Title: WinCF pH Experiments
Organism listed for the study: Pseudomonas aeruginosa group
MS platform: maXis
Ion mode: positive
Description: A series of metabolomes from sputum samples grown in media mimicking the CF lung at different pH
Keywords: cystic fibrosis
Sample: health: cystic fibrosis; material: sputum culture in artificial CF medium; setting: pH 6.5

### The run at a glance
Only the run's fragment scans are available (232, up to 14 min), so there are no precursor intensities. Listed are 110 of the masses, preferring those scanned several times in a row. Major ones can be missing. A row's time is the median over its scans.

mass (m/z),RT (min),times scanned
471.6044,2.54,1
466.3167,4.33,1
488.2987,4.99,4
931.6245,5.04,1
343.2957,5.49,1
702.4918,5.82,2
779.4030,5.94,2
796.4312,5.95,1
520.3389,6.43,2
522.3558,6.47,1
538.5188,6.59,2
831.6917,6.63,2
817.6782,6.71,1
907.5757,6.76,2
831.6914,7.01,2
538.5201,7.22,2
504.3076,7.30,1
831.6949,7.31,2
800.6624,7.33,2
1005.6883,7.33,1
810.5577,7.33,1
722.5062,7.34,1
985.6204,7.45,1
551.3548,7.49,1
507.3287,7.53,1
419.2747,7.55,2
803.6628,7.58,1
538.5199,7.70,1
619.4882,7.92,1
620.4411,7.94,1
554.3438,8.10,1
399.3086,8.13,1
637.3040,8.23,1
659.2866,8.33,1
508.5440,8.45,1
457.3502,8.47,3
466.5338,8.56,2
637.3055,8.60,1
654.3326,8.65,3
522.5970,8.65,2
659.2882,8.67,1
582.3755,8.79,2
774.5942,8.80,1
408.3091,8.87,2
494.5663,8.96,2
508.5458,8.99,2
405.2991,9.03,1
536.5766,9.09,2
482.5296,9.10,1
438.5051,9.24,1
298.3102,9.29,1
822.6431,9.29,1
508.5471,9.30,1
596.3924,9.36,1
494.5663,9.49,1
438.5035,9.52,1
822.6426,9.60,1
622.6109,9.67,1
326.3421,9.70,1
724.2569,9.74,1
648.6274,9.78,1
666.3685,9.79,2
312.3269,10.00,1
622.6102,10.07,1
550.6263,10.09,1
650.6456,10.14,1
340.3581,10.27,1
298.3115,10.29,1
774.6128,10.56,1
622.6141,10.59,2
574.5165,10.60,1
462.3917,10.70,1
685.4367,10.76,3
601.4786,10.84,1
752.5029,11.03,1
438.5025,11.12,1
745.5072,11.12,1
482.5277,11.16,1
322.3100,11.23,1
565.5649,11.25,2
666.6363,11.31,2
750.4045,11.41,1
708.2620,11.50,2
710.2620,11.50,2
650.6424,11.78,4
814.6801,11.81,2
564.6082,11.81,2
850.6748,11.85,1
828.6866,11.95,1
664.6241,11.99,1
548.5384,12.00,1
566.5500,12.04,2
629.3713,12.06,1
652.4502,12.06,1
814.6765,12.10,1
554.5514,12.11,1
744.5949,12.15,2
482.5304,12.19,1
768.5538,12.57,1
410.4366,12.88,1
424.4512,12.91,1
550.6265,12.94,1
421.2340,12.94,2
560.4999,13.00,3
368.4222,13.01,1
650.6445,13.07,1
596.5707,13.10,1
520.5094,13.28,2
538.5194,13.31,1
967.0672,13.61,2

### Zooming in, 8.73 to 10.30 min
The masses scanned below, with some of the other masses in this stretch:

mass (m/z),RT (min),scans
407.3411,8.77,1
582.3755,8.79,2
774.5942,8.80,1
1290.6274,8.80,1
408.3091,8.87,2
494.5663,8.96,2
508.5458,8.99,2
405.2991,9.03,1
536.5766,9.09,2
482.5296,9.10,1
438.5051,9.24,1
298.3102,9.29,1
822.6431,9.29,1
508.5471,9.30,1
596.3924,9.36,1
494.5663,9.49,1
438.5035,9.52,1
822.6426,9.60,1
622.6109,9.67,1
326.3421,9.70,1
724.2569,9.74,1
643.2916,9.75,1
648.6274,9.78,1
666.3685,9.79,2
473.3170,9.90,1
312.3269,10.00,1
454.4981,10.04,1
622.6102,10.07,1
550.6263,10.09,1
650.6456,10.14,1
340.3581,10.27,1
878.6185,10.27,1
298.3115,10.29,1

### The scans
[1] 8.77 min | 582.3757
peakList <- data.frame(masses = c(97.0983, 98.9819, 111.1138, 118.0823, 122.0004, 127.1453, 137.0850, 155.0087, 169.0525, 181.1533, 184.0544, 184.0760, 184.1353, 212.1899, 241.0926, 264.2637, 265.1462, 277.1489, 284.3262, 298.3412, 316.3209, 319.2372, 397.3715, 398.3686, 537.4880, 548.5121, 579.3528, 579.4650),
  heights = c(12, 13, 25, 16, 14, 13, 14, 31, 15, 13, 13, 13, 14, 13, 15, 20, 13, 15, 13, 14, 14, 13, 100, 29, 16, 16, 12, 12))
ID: Ion formula probably C28H57NO9P+. A better scan would help confirm this.

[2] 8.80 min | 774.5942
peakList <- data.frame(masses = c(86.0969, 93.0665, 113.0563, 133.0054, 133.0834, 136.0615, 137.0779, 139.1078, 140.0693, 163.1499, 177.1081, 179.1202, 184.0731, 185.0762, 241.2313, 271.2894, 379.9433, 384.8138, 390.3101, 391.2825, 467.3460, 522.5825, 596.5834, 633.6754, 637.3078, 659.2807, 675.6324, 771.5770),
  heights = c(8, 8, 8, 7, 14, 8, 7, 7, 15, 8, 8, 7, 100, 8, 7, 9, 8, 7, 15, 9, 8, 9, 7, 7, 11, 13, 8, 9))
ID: Small ions: 86.0969 C5H12N+.

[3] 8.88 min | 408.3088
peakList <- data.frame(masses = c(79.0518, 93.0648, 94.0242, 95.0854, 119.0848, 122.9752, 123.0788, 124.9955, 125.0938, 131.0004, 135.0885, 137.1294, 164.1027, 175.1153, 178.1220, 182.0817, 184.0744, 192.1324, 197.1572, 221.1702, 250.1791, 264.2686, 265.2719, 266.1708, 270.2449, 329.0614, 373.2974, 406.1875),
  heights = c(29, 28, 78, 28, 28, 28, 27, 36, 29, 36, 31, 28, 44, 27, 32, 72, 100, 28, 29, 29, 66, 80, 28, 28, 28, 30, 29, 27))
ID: Small ions: 119.0848 C9H11+, 95.0854 C7H11+.

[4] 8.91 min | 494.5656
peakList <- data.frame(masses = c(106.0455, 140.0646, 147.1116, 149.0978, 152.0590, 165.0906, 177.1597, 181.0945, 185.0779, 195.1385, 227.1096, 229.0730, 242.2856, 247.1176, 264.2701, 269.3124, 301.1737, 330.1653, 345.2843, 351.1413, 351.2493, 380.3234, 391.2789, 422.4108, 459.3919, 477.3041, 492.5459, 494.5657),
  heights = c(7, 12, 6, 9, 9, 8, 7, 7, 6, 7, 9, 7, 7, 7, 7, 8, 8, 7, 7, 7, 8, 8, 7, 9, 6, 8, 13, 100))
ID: Ion formula probably C34H72N+.

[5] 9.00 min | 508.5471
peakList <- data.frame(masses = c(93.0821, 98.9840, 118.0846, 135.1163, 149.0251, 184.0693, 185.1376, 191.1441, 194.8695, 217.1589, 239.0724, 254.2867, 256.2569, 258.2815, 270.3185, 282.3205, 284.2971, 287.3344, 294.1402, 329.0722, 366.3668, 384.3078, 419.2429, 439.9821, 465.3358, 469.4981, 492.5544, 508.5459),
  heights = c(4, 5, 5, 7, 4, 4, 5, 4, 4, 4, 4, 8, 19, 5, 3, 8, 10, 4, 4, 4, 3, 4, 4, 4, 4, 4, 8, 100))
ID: Ion formula probably C34H70NO+. A better scan would help confirm this.

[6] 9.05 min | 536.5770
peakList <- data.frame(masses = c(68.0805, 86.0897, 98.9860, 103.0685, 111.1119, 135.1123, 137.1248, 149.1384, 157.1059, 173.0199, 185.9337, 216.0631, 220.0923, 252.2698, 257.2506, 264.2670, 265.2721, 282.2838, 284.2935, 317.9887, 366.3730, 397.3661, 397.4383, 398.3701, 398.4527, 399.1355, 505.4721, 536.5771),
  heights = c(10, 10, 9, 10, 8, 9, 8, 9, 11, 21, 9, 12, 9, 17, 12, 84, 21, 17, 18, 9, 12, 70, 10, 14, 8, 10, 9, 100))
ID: Ion formula probably C36H74NO+.

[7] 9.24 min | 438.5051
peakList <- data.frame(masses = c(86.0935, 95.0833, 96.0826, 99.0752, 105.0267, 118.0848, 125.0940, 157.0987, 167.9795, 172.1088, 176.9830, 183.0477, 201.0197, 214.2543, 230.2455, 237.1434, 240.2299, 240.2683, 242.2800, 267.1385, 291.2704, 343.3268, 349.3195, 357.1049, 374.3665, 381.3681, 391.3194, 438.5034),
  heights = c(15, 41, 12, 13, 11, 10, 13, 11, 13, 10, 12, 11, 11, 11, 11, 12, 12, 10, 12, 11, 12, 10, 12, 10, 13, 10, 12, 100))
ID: Ion formula probably C30H64N+. A better scan would help confirm this. Some main peaks are unassigned, so the spectrum may be mixed.

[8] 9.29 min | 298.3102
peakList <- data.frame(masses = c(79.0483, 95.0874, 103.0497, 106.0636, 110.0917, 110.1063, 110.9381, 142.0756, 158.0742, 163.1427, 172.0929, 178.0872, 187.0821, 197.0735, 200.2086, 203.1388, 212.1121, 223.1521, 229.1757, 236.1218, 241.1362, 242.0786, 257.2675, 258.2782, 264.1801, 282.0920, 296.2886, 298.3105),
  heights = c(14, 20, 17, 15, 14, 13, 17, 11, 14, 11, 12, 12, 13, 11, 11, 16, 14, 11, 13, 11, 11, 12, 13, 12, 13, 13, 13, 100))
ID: Ion formula probably C19H40NO+. Some main peaks are unassigned, so the spectrum may be mixed.

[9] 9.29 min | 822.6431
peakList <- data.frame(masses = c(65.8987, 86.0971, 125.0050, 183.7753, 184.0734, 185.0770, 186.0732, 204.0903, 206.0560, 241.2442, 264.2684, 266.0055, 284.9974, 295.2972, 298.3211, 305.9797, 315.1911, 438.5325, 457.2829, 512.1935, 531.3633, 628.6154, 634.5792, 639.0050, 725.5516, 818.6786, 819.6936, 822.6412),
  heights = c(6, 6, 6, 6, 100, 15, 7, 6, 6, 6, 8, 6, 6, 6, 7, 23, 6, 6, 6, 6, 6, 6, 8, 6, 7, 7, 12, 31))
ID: Probably PC O-40:5, C48H88NO7P, as [M+H]+. A better scan would help confirm this. (p = 0.72).
Peaks:
  m/z 822.6412 C48H89NO7P+ (precursor)
  m/z 634.5792 C40H76NO4+
  m/z 315.1911 C13H32O6P+
  m/z 264.2684 C18H34N+
  m/z 86.0971 C5H12N+

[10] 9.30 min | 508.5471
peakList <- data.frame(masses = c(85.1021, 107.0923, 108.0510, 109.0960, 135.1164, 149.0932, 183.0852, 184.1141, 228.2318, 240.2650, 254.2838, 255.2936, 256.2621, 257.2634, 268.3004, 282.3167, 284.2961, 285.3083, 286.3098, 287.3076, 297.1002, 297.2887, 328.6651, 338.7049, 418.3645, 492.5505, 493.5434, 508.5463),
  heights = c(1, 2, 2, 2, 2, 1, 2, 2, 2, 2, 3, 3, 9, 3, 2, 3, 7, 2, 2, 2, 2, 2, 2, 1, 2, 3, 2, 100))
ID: Ion formula probably C34H70NO+. A better scan would help confirm this.

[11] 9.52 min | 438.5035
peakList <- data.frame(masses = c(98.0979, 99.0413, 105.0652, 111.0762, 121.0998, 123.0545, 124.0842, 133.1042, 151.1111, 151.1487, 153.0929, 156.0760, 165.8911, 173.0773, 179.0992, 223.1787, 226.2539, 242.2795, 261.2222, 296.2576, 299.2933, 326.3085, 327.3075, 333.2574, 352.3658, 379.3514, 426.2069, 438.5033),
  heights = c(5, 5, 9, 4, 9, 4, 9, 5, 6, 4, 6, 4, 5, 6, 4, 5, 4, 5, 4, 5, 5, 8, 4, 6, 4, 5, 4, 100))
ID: Ion formula probably C30H64N+.

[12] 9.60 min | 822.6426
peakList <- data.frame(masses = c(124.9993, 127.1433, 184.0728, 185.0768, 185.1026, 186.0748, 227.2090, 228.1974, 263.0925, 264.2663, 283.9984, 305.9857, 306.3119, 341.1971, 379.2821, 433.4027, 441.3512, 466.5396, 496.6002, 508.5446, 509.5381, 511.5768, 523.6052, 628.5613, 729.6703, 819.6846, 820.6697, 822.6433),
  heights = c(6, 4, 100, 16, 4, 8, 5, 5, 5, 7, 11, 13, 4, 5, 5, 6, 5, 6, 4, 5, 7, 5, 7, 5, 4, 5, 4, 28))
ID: A weak lead: PC O-40:5, C48H88NO7P, [M+H]+. A better scan would help confirm this. (p = 0.61).
Peaks:
  m/z 822.6433 C48H89NO7P+ (precursor)
  m/z 729.6703 C48H89O4+ loss of NO3P
  m/z 508.5446 C34H70NO+
  m/z 433.4027 C29H53O2+
  m/z 379.2821 C23H39O4+
  m/z 124.9993 C2H6O4P+

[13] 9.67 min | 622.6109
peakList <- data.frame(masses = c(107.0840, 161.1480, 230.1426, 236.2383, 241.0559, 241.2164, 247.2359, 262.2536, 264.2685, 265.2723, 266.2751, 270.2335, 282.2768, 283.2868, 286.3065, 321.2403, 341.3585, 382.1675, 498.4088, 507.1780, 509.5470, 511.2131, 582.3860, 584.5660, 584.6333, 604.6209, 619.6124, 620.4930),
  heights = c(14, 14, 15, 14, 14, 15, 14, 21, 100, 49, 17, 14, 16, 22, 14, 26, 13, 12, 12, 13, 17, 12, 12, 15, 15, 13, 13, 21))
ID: Cer 18:1;O2/22:0, C40H79NO3, [M+H]+; ceramide by its class-specific fragments.
Peaks:
  m/z 270.2335 C20H30+•
  m/z 264.2685 C18H34N+
  m/z 262.2536 C18H32N+
  m/z 241.2164 C15H29O2+
  m/z 236.2383 C16H30N+

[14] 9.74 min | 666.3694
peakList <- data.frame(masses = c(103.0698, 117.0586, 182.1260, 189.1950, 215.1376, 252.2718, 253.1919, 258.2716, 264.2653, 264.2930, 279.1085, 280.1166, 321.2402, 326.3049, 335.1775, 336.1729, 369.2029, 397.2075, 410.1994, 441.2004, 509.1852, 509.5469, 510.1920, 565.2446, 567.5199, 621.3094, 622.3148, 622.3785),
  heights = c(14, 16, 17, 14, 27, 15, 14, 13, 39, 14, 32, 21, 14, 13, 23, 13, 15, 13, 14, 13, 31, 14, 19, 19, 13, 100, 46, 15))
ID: Neutral losses: CO2 to 622.3785, C2H7N to 621.3094.

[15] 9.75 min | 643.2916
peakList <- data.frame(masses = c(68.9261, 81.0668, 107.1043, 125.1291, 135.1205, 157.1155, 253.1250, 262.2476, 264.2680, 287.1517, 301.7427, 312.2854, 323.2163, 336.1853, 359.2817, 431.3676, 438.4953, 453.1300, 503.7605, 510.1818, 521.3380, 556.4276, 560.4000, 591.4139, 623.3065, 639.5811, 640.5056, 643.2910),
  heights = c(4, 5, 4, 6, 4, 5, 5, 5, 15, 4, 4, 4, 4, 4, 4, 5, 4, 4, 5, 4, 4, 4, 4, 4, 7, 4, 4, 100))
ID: Composition C33H50NaO7P2+; not identified further. This ion alone may not settle the call.

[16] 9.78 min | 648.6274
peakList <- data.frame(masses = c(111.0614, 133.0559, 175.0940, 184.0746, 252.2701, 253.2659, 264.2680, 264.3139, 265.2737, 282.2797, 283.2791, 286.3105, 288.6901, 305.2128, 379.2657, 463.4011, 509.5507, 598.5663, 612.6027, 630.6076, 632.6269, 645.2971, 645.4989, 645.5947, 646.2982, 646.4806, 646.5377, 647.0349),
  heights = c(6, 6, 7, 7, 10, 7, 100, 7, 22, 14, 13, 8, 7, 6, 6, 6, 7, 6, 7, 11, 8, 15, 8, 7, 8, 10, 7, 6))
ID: ceramide; Cer 18:1;O2/24:1; C42H81NO3; [M+H]+. Double-bond positions are not determined.
Peaks:
  m/z 286.3105 C18H40NO+
  m/z 282.2797 C18H36NO+
  m/z 264.2680 C18H34N+

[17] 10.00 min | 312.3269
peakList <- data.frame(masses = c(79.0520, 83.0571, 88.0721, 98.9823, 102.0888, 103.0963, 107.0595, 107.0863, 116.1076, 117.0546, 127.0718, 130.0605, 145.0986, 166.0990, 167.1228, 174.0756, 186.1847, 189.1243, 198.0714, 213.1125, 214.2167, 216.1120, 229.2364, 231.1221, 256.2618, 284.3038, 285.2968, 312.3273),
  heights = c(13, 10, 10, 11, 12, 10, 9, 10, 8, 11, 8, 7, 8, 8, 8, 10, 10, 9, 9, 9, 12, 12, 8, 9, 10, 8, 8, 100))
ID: Ion formula probably C20H42NO+. A better scan would help confirm this.

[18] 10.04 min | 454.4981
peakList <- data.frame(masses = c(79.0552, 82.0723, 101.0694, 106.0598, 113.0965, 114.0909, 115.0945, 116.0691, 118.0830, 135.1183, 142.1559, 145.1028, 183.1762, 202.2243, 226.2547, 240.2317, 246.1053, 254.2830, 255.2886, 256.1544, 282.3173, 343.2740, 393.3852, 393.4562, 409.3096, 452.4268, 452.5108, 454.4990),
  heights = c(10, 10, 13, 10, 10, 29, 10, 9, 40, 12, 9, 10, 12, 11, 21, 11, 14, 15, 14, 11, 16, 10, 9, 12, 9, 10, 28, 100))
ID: Ion formula probably C30H64NO+. A better scan would help confirm this.

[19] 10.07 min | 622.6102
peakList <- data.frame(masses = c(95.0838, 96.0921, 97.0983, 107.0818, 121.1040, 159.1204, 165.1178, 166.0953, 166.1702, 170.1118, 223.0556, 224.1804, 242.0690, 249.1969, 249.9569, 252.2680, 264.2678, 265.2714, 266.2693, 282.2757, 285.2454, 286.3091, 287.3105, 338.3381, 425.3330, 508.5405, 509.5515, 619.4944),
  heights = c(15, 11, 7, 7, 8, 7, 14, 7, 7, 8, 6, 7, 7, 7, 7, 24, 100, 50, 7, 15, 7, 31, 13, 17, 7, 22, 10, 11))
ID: Probably Cer 40:1;O2, C40H79NO3, as [M+H]+.

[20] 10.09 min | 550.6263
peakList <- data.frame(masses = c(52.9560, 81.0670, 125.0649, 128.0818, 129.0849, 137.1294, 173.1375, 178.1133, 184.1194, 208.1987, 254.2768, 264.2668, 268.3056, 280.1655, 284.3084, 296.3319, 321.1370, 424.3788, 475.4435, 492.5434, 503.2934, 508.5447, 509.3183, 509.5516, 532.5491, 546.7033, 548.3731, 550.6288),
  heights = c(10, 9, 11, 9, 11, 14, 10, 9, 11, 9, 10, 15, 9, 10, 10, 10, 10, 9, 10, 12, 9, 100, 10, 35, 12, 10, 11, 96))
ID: Ion formula probably C38H80N+. A better scan would help confirm this. Some main peaks are unassigned, so the spectrum may be mixed.

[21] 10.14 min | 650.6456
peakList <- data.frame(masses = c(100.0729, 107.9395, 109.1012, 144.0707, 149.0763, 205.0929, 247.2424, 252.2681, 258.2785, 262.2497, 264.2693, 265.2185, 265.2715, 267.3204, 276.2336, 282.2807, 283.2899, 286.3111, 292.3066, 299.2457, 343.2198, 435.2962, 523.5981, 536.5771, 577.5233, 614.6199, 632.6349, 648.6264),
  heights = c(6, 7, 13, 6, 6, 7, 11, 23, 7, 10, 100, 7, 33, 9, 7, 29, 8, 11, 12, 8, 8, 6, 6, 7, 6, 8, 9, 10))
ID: Level 3: Cer 18:1;O2/24:0 | C42H83NO3 | [M+H]+.
Peaks:
  m/z 632.6349 C42H82NO2+ loss of H2O
  m/z 614.6199 C42H80NO+ loss of 2 H2O
  m/z 536.5771 C36H74NO+
  m/z 286.3111 C18H40NO+
  m/z 282.2807 C18H36NO+
  m/z 276.2336 C18H30NO+
  m/z 264.2693 C18H34N+
  m/z 258.2785 C16H36NO+
  m/z 252.2681 C17H34N+
  m/z 247.2424 C18H31+
  m/z 109.1012 C8H13+

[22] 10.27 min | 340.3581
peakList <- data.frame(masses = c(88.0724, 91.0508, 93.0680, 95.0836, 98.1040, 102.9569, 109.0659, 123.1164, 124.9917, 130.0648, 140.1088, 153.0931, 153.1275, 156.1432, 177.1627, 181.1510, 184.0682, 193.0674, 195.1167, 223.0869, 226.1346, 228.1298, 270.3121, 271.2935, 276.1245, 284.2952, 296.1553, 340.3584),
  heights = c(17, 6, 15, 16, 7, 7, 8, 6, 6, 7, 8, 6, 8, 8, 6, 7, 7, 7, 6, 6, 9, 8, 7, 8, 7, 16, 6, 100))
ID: Ion formula probably C22H46NO+. A better scan would help confirm this.

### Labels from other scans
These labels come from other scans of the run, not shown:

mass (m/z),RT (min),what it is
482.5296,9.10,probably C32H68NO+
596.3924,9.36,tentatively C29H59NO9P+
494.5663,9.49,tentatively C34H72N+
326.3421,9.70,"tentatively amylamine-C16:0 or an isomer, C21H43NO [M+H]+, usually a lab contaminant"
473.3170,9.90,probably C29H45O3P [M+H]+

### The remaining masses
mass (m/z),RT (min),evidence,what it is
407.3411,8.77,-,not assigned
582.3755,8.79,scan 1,tentatively C28H57NO9P+
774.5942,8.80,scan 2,not assigned
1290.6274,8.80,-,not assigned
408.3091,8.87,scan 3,not assigned
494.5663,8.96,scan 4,tentatively C34H72N+
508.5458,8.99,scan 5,tentatively C34H70NO+
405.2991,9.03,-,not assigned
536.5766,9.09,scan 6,tentatively C36H74NO+
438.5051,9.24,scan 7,tentatively C30H64N+ (the spectrum may be mixed)
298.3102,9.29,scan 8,tentatively C19H40NO+ (the spectrum may be mixed)
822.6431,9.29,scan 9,"likely PC O-40:5, C48H88NO7P [M+H]+"
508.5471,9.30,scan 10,tentatively C34H70NO+
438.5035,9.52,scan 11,tentatively C30H64N+
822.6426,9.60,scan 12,"tentatively PC O-40:5, C48H88NO7P [M+H]+"
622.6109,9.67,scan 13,"Cer 18:1;O2/22:0, C40H79NO3 [M+H]+"
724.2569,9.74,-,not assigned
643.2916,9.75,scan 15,probably C33H50NaO7P2+
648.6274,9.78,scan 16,"Cer 18:1;O2/24:1, C42H81NO3 [M+H]+"
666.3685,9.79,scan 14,not assigned
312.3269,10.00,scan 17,tentatively C20H42NO+
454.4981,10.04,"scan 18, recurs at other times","tentatively C30H64NO+ (perhaps background, or a peak's tail)"
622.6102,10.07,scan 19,"likely Cer 40:1;O2, C40H79NO3 [M+H]+"
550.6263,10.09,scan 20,tentatively C38H80N+ (the spectrum may be mixed)
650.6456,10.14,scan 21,"Cer 18:1;O2/24:0, C42H83NO3 [M+H]+"
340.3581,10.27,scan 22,tentatively C22H46NO+
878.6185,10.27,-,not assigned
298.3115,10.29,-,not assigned